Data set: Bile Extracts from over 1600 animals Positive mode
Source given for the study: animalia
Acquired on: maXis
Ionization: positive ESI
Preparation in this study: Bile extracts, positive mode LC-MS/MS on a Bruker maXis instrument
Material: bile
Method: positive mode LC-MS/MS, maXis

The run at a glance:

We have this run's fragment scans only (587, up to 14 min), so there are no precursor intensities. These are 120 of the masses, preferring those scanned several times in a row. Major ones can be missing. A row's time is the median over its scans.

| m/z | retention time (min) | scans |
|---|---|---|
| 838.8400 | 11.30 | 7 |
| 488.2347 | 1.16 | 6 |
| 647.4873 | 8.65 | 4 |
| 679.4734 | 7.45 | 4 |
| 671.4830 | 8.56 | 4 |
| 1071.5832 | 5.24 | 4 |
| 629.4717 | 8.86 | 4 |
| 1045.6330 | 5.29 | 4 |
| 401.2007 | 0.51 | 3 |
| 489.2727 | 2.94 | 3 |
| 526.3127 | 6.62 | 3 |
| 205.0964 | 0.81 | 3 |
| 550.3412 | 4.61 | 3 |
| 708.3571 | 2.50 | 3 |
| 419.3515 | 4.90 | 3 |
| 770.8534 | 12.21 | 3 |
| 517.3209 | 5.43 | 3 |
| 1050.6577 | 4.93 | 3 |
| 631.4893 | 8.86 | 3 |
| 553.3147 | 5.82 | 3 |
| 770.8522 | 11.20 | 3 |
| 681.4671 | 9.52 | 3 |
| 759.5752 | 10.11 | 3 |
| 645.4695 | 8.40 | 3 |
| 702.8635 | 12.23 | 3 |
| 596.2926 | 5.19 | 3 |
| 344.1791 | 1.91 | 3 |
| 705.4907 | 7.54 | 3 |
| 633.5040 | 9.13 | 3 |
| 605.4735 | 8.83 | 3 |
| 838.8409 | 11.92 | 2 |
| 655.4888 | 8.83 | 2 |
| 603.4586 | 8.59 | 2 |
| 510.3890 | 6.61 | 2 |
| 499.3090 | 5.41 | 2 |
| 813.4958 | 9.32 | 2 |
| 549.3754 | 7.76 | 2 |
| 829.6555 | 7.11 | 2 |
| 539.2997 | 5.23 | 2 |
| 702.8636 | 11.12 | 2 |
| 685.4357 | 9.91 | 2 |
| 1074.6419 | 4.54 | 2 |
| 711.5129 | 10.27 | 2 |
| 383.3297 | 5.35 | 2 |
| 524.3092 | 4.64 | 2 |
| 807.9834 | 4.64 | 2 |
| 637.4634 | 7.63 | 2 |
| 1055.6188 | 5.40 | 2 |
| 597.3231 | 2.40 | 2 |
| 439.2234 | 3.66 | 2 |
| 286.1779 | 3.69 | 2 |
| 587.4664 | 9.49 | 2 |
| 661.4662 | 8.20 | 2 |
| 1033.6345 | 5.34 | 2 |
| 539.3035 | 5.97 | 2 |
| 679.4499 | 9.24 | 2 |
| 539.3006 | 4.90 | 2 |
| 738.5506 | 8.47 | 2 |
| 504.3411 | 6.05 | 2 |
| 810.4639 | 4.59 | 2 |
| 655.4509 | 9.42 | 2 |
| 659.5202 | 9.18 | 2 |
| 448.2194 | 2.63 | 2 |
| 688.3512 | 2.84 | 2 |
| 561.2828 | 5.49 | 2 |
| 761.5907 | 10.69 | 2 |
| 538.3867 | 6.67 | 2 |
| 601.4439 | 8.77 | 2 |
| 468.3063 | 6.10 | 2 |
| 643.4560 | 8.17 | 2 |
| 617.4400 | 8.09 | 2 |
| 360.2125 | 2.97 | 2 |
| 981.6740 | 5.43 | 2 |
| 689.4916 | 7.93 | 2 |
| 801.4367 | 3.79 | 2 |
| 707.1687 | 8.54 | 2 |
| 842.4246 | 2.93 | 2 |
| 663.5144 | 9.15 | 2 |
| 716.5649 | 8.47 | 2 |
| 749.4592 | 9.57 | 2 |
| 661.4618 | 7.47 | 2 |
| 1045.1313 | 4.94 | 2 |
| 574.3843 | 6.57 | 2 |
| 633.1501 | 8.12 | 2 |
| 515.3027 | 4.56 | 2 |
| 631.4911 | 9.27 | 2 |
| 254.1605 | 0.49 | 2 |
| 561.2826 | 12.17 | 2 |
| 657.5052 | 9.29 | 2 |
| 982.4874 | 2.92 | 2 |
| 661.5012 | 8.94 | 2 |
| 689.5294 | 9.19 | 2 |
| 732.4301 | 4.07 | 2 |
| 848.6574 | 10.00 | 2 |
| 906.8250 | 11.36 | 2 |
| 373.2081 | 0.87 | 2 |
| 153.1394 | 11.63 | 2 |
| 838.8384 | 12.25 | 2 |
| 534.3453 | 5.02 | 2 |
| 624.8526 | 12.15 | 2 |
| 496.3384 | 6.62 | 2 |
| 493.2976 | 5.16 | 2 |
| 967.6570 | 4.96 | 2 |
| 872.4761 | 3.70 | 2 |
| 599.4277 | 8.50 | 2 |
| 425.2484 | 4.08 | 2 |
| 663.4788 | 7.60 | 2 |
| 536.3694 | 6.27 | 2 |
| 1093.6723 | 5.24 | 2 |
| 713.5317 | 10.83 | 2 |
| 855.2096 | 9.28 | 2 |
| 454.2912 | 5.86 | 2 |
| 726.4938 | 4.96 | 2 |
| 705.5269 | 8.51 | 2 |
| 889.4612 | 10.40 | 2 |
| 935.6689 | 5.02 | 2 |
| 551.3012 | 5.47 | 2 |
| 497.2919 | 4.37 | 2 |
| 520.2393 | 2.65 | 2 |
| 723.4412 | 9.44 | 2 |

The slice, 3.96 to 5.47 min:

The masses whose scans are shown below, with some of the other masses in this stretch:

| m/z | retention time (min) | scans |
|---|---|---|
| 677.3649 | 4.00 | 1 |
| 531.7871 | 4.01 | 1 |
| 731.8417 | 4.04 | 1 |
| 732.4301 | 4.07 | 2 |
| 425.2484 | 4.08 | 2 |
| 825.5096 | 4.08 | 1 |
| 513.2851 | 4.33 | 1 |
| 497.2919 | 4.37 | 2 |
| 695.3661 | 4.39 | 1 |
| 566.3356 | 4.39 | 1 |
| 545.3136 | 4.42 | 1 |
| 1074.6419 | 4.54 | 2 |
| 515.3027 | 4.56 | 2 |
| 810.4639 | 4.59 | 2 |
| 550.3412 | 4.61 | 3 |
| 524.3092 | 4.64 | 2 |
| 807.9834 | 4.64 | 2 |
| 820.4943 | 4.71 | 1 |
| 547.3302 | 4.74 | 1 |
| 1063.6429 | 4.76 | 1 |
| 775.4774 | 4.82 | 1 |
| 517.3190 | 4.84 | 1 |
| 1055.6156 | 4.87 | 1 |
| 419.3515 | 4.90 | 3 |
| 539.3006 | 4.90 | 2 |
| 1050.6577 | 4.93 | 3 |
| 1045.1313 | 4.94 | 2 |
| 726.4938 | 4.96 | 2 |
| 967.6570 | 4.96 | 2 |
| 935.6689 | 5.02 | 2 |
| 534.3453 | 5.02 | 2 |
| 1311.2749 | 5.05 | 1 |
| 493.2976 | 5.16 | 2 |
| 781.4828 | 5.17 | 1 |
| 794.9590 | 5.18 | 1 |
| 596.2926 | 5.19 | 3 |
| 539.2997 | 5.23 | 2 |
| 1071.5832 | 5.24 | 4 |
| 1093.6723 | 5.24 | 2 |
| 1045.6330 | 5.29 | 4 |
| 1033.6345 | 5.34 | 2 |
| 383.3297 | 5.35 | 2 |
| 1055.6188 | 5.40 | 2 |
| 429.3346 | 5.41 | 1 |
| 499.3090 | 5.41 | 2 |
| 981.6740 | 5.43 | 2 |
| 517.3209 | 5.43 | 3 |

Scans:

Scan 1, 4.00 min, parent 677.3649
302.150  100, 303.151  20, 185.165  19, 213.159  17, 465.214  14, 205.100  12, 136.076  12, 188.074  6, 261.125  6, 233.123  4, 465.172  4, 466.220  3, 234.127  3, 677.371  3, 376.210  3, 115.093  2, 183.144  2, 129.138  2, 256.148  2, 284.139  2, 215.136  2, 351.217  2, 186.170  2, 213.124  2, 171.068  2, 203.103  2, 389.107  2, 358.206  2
Ion C36H49N6O7+, likely [M+H]+ of C36H48N6O7; structure open.
Peaks: 677.371 = precursor; 465.214 = C25H29N4O5+; 302.150 = C16H20N3O3+; 213.159 = C11H21N2O2+; 205.100 = C16H13+; 185.165 = C10H21N2O+; 136.076 = C8H10NO+
Chance of each structure for C36H48N6O7 [M+H]+: CCC(C)C(N)C(=O)NC(C(=O)NC(Cc1ccc(O)cc1)C(=O)N1CCCC1C(=O)NC(Cc1c[nH]c2ccccc12)C(=O)O)C(C)C (0.20); CCC(C)C(NC(=O)C(N)C(C)C)C(=O)NC(Cc1ccc(O)cc1)C(=O)N1CCCC1C(=O)NC(Cc1c[nH]c2ccccc12)C(=O)O (in silico) (0.13); other (0.67)

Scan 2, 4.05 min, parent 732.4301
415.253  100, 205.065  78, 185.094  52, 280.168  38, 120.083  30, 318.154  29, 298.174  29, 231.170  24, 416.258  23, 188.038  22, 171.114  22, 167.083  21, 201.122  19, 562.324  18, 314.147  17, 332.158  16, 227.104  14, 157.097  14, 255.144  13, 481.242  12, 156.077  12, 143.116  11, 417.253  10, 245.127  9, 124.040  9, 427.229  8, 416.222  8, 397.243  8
Tentative composition C36H58N7O9+. A better scan would help confirm this.
Peaks: 280.168 = C19H22NO+; 245.127 = C14H17N2O2+; 231.170 = C11H23N2O3+; 205.065 = C15H9O+; 201.122 = C9H17N2O3+; 171.114 = C8H15N2O2+; 167.083 = C8H11N2O2+; 157.097 = C7H13N2O2+; 156.077 = C6H10N3O2+; 124.040 = C6H6NO2+

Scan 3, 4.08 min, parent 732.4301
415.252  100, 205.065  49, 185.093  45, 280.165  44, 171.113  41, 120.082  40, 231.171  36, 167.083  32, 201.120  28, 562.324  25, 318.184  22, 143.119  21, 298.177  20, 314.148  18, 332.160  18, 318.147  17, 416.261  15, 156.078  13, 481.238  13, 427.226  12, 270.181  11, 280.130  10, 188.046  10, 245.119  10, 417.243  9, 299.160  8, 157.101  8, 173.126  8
Low-mass fragments fit 157.101 C12H13+, 143.119 C7H15N2O+.

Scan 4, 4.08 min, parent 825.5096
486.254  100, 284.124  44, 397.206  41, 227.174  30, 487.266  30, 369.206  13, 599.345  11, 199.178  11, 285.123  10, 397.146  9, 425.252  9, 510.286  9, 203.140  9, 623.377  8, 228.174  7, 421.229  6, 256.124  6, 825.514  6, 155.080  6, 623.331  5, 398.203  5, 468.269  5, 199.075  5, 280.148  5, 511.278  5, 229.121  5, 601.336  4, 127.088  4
Tentative composition C39H69N8O11+.
Peaks: 825.514 = precursor; 280.148 = C10H22N3O6+; 256.124 = C6H18N5O6+; 228.174 = C16H22N+; 203.140 = C9H19N2O3+; 199.075 = C13H11O2+; 127.088 = C6H11N2O+

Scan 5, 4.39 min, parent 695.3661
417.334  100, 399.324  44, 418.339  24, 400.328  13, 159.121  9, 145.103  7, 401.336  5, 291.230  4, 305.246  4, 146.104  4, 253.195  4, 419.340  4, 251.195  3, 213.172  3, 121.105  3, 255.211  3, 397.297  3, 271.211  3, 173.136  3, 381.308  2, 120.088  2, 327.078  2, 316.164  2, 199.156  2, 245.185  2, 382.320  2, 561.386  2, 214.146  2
Ion C33H59O13S+, likely [M+H]+ of C33H58O13S; structure open. Class: Steroids and steroid derivatives.
Peaks: 417.334 = C27H45O3+; 399.324 = C27H43O2+; 305.246 = C20H33O2+; 291.230 = C19H31O2+; 159.121 = C9H19S+; 145.103 = C8H17S+

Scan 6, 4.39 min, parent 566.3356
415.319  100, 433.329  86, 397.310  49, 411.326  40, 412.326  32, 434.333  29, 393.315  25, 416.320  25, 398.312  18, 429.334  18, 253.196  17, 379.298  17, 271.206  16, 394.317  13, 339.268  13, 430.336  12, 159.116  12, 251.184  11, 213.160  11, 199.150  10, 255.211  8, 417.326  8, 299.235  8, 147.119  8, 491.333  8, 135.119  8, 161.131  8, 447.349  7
The ion is C27H52NO9S+. This ion alone may not settle the call.
Peaks: 447.349 = C25H51O4S+; 430.336 = C24H48NO3S+; 415.319 = C24H47O3S+; 412.326 = C24H46NO2S+; 411.326 = C25H47O2S+; 397.310 = C24H45O2S+; 394.317 = C20H44NO6+; 393.315 = C25H45OS+; 339.268 = C24H35O+; 299.235 = C21H31O+; 271.206 = C19H27O+; 255.211 = C19H27+; 199.150 = C12H23S+; 161.131 = C12H17+; 159.116 = C12H15+; 147.119 = C8H19S+

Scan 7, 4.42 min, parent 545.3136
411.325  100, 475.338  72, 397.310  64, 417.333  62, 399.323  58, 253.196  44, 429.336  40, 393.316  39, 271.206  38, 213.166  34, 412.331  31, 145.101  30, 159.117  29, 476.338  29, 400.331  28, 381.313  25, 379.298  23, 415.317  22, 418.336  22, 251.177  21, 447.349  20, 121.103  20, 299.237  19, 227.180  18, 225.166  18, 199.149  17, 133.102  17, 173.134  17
Ion C28H49O8S+, likely [M+H]+ of C28H48O8S; structure open. Class: Steroids and steroid derivatives.
Peaks: 447.349 = C28H47O4+; 429.336 = C25H49O3S+; 417.333 = C27H45O3+; 415.317 = C27H43O3+; 411.325 = C25H47O2S+; 399.323 = C27H43O2+; 393.316 = C25H45OS+; 381.313 = C27H41O+; 379.298 = C27H39O+; 251.177 = C19H23+; 227.180 = C17H23+; 213.166 = C13H25S+; 199.149 = C15H19+; 173.134 = C10H21S+; 159.117 = C12H15+; 145.101 = C11H13+; 133.102 = C10H13+

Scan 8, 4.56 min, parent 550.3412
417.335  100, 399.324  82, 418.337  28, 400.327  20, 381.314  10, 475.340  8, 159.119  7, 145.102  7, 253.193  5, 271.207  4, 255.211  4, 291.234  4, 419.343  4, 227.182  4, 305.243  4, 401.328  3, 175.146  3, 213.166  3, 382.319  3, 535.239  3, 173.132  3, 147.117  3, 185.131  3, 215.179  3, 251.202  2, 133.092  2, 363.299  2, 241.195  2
Likely 5b-Cyprinol sulfate, CC(CCCC(CO)COS(=O)(=O)O)C1CCC2C3C(O)CC4CC(O)CCC4(C)C3CC(O)C12C or a close isomer (C27H48O8S, [M+NH4]+).

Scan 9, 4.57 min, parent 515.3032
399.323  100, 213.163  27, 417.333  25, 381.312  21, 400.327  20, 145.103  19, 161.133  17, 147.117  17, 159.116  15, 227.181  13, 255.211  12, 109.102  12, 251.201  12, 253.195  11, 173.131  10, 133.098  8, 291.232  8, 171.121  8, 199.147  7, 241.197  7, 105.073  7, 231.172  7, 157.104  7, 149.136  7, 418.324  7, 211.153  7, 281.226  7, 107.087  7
Comes out with scan 8, and together they fit one molecule, C27H48O8S, as [M+NH4]+ there and [M+H-H2O]+ here. The ion is then C27H47O7S+.
Peaks: 417.333 = C27H45O3+; 281.226 = C21H29+; 255.211 = C19H27+; 253.195 = C19H25+; 251.201 = C16H27O2+; 241.197 = C15H29S+; 213.163 = C16H21+; 199.147 = C15H19+; 173.131 = C13H17+; 171.121 = C10H19S+; 161.133 = C12H17+; 159.116 = C12H15+; 157.104 = C9H17S+; 147.117 = C11H15+; 145.103 = C8H17S+; 109.102 = C8H13+; 107.087 = C8H11+; 105.073 = C5H13S+

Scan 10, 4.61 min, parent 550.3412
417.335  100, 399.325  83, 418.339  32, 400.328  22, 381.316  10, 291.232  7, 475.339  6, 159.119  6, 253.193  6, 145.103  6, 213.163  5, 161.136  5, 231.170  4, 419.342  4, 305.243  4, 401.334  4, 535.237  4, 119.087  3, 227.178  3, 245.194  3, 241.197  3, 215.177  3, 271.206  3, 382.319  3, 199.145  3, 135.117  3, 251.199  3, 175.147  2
The ion is C27H52NO8S+.

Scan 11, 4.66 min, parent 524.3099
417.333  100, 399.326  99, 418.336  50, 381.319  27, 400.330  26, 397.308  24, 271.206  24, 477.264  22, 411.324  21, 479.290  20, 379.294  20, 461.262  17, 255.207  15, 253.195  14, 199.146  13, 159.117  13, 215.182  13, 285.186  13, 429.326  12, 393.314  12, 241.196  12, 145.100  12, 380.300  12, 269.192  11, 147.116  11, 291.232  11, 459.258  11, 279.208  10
Mass differences fit CH3NO to 479.290. Low-mass fragments fit 159.117 C12H15+.

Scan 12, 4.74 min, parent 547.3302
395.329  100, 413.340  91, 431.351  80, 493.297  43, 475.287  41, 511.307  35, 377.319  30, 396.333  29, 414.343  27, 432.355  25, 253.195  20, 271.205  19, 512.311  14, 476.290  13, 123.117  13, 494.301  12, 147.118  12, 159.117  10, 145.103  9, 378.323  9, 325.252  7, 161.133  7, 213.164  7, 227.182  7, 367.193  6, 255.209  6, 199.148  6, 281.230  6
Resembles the [M+H]+ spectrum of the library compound (CC(CCCC(C)(O)COS(=O)(=O)O)C1CCC2C3C(O)CC4CC(O)CCC4(C)C3CC(O)C12C, m/z 533.3143); the precursor differs by +CH2. Ion C28H51O8S+, neutral C28H50O8S. Suggests one more CH2 (methylated form or homolog). The scaffold is a hypothesis.
Peaks: 511.307 = C28H47O6S+; 493.297 = C28H45O5S+; 475.287 = C28H43O4S+; 431.351 = C25H51O3S+; 413.340 = C25H49O2S+; 281.230 = C18H33S+; 271.205 = C19H27O+; 255.209 = C19H27+; 253.195 = C19H25+; 227.182 = C14H27S+; 213.164 = C16H21+; 199.148 = C15H19+; 161.133 = C12H17+; 159.117 = C12H15+; 145.103 = C8H17S+; 123.117 = C9H15+

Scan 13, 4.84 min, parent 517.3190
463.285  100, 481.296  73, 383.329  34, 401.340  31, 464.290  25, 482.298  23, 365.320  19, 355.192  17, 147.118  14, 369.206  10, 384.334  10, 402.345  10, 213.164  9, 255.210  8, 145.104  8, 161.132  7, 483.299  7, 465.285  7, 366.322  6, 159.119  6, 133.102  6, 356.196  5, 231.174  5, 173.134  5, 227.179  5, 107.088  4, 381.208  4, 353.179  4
Ion C27H49O7S+, likely [M+H]+ of C27H48O7S; structure open. Class: Steroids and steroid derivatives.
Peaks: 481.296 = C27H45O5S+; 465.285 = C23H45O7S+; 463.285 = C27H43O4S+; 369.206 = C20H33O4S+; 365.320 = C24H45S+; 355.192 = C19H31O4S+; 255.210 = C19H27+; 231.174 = C16H23O+; 227.179 = C17H23+; 213.164 = C16H21+; 173.134 = C10H21S+; 161.132 = C12H17+; 159.119 = C9H19S+; 145.104 = C8H17S+; 133.102 = C10H13+
Chance of each structure for C27H48O7S [M+H]+: CC(CCCC(C)C1CCC2C3C(O)CC4CC(O)CCC4(C)C3CC(O)C12C)COS(=O)(=O)O (in silico) (0.11); other (0.89)

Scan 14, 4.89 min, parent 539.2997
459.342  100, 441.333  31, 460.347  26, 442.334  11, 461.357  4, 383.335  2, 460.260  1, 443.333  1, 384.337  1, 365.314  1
Comes out with scan 13, and the two masses fit one molecule, C27H48O7S, as [M+H]+ there and [M+Na]+ here. The ion is then C27H48NaO7S+.
Peaks: 459.342 = C27H48NaO4+; 441.333 = C27H46NaO3+

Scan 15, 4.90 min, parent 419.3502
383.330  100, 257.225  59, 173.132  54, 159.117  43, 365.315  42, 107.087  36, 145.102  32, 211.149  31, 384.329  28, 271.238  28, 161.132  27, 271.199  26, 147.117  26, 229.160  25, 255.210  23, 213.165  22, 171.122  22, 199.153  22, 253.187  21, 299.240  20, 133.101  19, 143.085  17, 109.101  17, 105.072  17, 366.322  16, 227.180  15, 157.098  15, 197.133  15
The ion is C27H47O3+. Class: Steroids and steroid derivatives. A better scan would help confirm this.
Peaks: 383.330 = C27H43O+; 257.225 = C19H29+; 229.160 = C16H21O+; 227.180 = C17H23+; 213.165 = C16H21+; 211.149 = C16H19+; 197.133 = C15H17+; 173.132 = C13H17+; 161.132 = C12H17+; 159.117 = C12H15+; 147.117 = C11H15+; 145.102 = C11H13+; 143.085 = C11H11+; 133.101 = C10H13+; 109.101 = C8H13+
Chance of each structure for C27H46O3 [M+H]+: 7alpha,12alpha-dihydroxy-5beta-cholestan-3-one, CC(C)CCCC(C)C1CCC2C3C(O)CC4CC(=O)CCC4(C)C3CC(O)C12C (0.24); other (0.76)

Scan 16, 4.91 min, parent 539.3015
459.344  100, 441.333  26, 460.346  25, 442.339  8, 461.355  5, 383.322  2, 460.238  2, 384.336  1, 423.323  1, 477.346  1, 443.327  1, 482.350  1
Elutes with scan 13, and the two masses fit one molecule, C27H48O7S, as [M+H]+ there and [M+Na]+ here. The ion is then C27H48NaO7S+.
Peaks: 459.344 = C27H48NaO4+; 441.333 = C27H46NaO3+

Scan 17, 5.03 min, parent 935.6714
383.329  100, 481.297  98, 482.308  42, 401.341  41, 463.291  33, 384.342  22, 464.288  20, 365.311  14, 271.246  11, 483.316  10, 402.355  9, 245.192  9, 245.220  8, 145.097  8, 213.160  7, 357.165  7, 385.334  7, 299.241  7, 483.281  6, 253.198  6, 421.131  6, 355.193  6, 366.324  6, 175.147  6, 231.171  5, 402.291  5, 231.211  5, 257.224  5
Tentative composition C54H93O12+. What was isolated is the M+2 isotope of that ion.

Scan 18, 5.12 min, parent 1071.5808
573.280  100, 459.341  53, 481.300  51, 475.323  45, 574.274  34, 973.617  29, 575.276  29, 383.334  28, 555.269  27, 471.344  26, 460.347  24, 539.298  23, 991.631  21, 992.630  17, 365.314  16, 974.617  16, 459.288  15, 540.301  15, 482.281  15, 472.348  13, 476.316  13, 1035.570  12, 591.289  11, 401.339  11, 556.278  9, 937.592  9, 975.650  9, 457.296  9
Tentative composition C54H96KO14S2+. This ion alone may not settle the call.
Peaks: 1035.570 = C54H92KO12S2+; 991.631 = C54H96KO11S+; 401.339 = C27H45O2+; 365.314 = C22H46KO+

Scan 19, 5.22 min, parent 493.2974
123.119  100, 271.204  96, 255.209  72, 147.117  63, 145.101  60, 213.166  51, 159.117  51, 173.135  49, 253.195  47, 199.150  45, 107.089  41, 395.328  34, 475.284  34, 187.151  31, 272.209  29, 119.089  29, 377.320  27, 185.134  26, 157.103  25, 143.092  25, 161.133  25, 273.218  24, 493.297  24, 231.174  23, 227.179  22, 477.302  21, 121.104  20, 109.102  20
Tentative composition C28H45O5S+.
Peaks: 493.297 = precursor; 475.284 = C28H43O4S+; 395.328 = C28H43O+; 377.320 = C25H45S+; 271.204 = C19H27O+; 255.209 = C19H27+; 253.195 = C19H25+; 231.174 = C16H23O+; 227.179 = C17H23+; 213.166 = C13H25S+; 199.150 = C12H23S+; 187.151 = C11H23S+; 185.134 = C11H21S+; 173.135 = C10H21S+; 161.133 = C12H17+; 159.117 = C12H15+; 157.103 = C9H17S+; 147.117 = C11H15+; 145.101 = C11H13+; 119.089 = C6H15S+; 109.102 = C8H13+

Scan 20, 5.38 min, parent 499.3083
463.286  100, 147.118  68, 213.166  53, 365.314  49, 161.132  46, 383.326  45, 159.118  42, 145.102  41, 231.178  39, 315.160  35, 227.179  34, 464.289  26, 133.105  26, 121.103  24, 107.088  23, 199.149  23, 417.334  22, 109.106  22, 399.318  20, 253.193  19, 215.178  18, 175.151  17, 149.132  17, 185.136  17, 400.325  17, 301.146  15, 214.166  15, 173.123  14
The ion is C27H47O6S+. Class: Steroids and steroid derivatives.
Peaks: 463.286 = C27H43O4S+; 417.334 = C27H45O3+; 315.160 = C16H27O4S+; 301.146 = C15H25O4S+; 253.193 = C19H25+; 231.178 = C13H27OS+; 227.179 = C17H23+; 215.178 = C16H23+; 199.149 = C15H19+; 185.136 = C11H21S+; 175.151 = C10H23S+; 161.132 = C12H17+; 159.118 = C12H15+; 149.132 = C11H17+; 147.118 = C11H15+; 145.102 = C11H13+; 133.105 = C7H17S+

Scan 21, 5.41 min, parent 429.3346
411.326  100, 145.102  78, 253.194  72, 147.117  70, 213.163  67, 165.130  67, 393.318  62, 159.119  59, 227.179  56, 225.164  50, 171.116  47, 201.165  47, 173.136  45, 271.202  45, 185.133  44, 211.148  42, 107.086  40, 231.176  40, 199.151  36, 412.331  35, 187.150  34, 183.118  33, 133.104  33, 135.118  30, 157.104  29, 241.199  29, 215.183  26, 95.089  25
Level 3: related to the [M+H-2H2O]+ ion of 5beta-Cholestane-3alpha,7alpha,12alpha,26-tetrol, CC(CO)CCCC(C)C1CCC2C3C(O)CC4CC(O)CCC4(C)C3CC(O)C12C, with +CO (+27.9949 Da). Ion formula C28H45O3+. The formula is firmer than the structure.
Peaks: 411.326 = C28H43O2+; 253.194 = C19H25+; 231.176 = C16H23O+; 227.179 = C17H23+; 225.164 = C17H21+; 213.163 = C16H21+; 211.148 = C16H19+; 201.165 = C15H21+; 185.133 = C14H17+; 183.118 = C14H15+; 171.116 = C13H15+; 147.117 = C11H15+; 145.102 = C11H13+; 135.118 = C10H15+; 107.086 = C8H11+

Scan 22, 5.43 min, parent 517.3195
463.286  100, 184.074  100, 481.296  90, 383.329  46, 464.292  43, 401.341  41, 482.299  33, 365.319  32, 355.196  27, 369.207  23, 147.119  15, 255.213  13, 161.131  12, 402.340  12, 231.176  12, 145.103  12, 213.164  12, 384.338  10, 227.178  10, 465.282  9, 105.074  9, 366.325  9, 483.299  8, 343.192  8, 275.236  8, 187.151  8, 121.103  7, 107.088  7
Formula only (level 4): C27H48O7S, [M+H]+.
Peaks: 481.296 = C27H45O5S+; 463.286 = C27H43O4S+; 401.341 = C24H49O2S+; 369.207 = C20H33O4S+; 355.196 = C19H31O4S+; 343.192 = C18H31O4S+; 275.236 = C19H31O+; 231.176 = C13H27OS+; 227.178 = C17H23+; 213.164 = C16H21+; 187.151 = C11H23S+; 161.131 = C12H17+; 147.119 = C8H19S+; 145.103 = C8H17S+; 105.074 = C5H13S+

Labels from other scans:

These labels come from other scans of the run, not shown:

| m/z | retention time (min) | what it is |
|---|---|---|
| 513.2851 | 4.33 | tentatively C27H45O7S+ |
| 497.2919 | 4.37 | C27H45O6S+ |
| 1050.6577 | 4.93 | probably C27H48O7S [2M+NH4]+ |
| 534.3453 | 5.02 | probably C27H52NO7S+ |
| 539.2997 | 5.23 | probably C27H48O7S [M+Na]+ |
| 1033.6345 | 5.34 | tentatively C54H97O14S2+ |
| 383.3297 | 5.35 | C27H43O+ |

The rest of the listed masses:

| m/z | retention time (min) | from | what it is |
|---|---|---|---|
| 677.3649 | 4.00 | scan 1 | probably C36H48N6O7 [M+H]+ |
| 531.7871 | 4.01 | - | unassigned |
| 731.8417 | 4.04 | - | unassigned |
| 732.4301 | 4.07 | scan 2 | tentatively C36H58N7O9+ |
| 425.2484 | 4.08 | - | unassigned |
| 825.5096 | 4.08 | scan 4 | tentatively C39H69N8O11+ |
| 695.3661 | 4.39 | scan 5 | probably C33H58O13S [M+H]+ |
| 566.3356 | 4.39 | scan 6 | probably C27H52NO9S+ |
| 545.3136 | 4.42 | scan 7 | probably C28H48O8S [M+H]+ |
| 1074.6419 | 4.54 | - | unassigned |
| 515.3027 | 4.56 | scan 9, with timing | probably [M+H-H2O]+ of the molecule that gives 550.3412 (likely 5b-Cyprinol sulfate or an isomer) |
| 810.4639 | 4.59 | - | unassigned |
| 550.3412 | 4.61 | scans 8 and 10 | likely 5b-Cyprinol sulfate or an isomer, C27H48O8S [M+NH4]+ |
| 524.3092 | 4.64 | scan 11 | unassigned |
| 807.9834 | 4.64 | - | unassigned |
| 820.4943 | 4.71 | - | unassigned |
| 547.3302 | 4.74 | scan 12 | probably C28H50O8S [M+H]+ |
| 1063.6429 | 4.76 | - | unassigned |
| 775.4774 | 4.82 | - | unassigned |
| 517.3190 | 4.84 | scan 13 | probably C27H48O7S [M+H]+ |
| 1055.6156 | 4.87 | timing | probably [2M+Na]+ of the molecule that gives 517.3190 (C27H48O7S) |
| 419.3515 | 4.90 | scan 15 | probably C27H47O3+ |
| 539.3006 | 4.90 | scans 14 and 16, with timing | probably [M+Na]+ of the molecule that gives 517.3190 (C27H48O7S) |
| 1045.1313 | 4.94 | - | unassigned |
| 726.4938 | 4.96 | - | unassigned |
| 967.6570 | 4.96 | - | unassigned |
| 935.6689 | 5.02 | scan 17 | perhaps an isotope peak of C54H93O12+ |
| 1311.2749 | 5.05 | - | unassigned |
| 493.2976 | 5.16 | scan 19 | tentatively C28H45O5S+ |
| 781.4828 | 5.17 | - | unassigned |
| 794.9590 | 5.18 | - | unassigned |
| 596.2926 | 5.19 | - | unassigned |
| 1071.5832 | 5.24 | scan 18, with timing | probably [2M+K]+ of the molecule that gives 539.2997 (C27H48O7S) |
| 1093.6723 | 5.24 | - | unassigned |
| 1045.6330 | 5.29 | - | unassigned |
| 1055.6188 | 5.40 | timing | probably [2M+Na]+ of the molecule that gives 517.3209 (C27H48O7S) |
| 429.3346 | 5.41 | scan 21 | C28H45O3+ |
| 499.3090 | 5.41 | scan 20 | C27H47O6S+ |
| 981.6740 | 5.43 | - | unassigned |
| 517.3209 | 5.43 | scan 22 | probably C27H48O7S [M+H]+ |

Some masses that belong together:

- At 4.61 min, 2 masses probably come from one molecule, likely 5b-Cyprinol sulfate or an isomer (C27H48O8S): 550.3412 [M+NH4]+ and 515.3027 [M+H-H2O]+.
- At 4.84 min, 3 masses probably come from one molecule, C27H48O7S: 517.3190 [M+H]+, 539.3006 [M+Na]+ and 1055.6156 [2M+Na]+.
- At 5.23 min, 2 masses probably come from one molecule, C27H48O7S: 539.2997 [M+Na]+ and 1071.5832 [2M+K]+.
- At 5.43 min, 2 masses probably come from one molecule, C27H48O7S: 517.3209 [M+H]+ and 1055.6188 [2M+Na]+.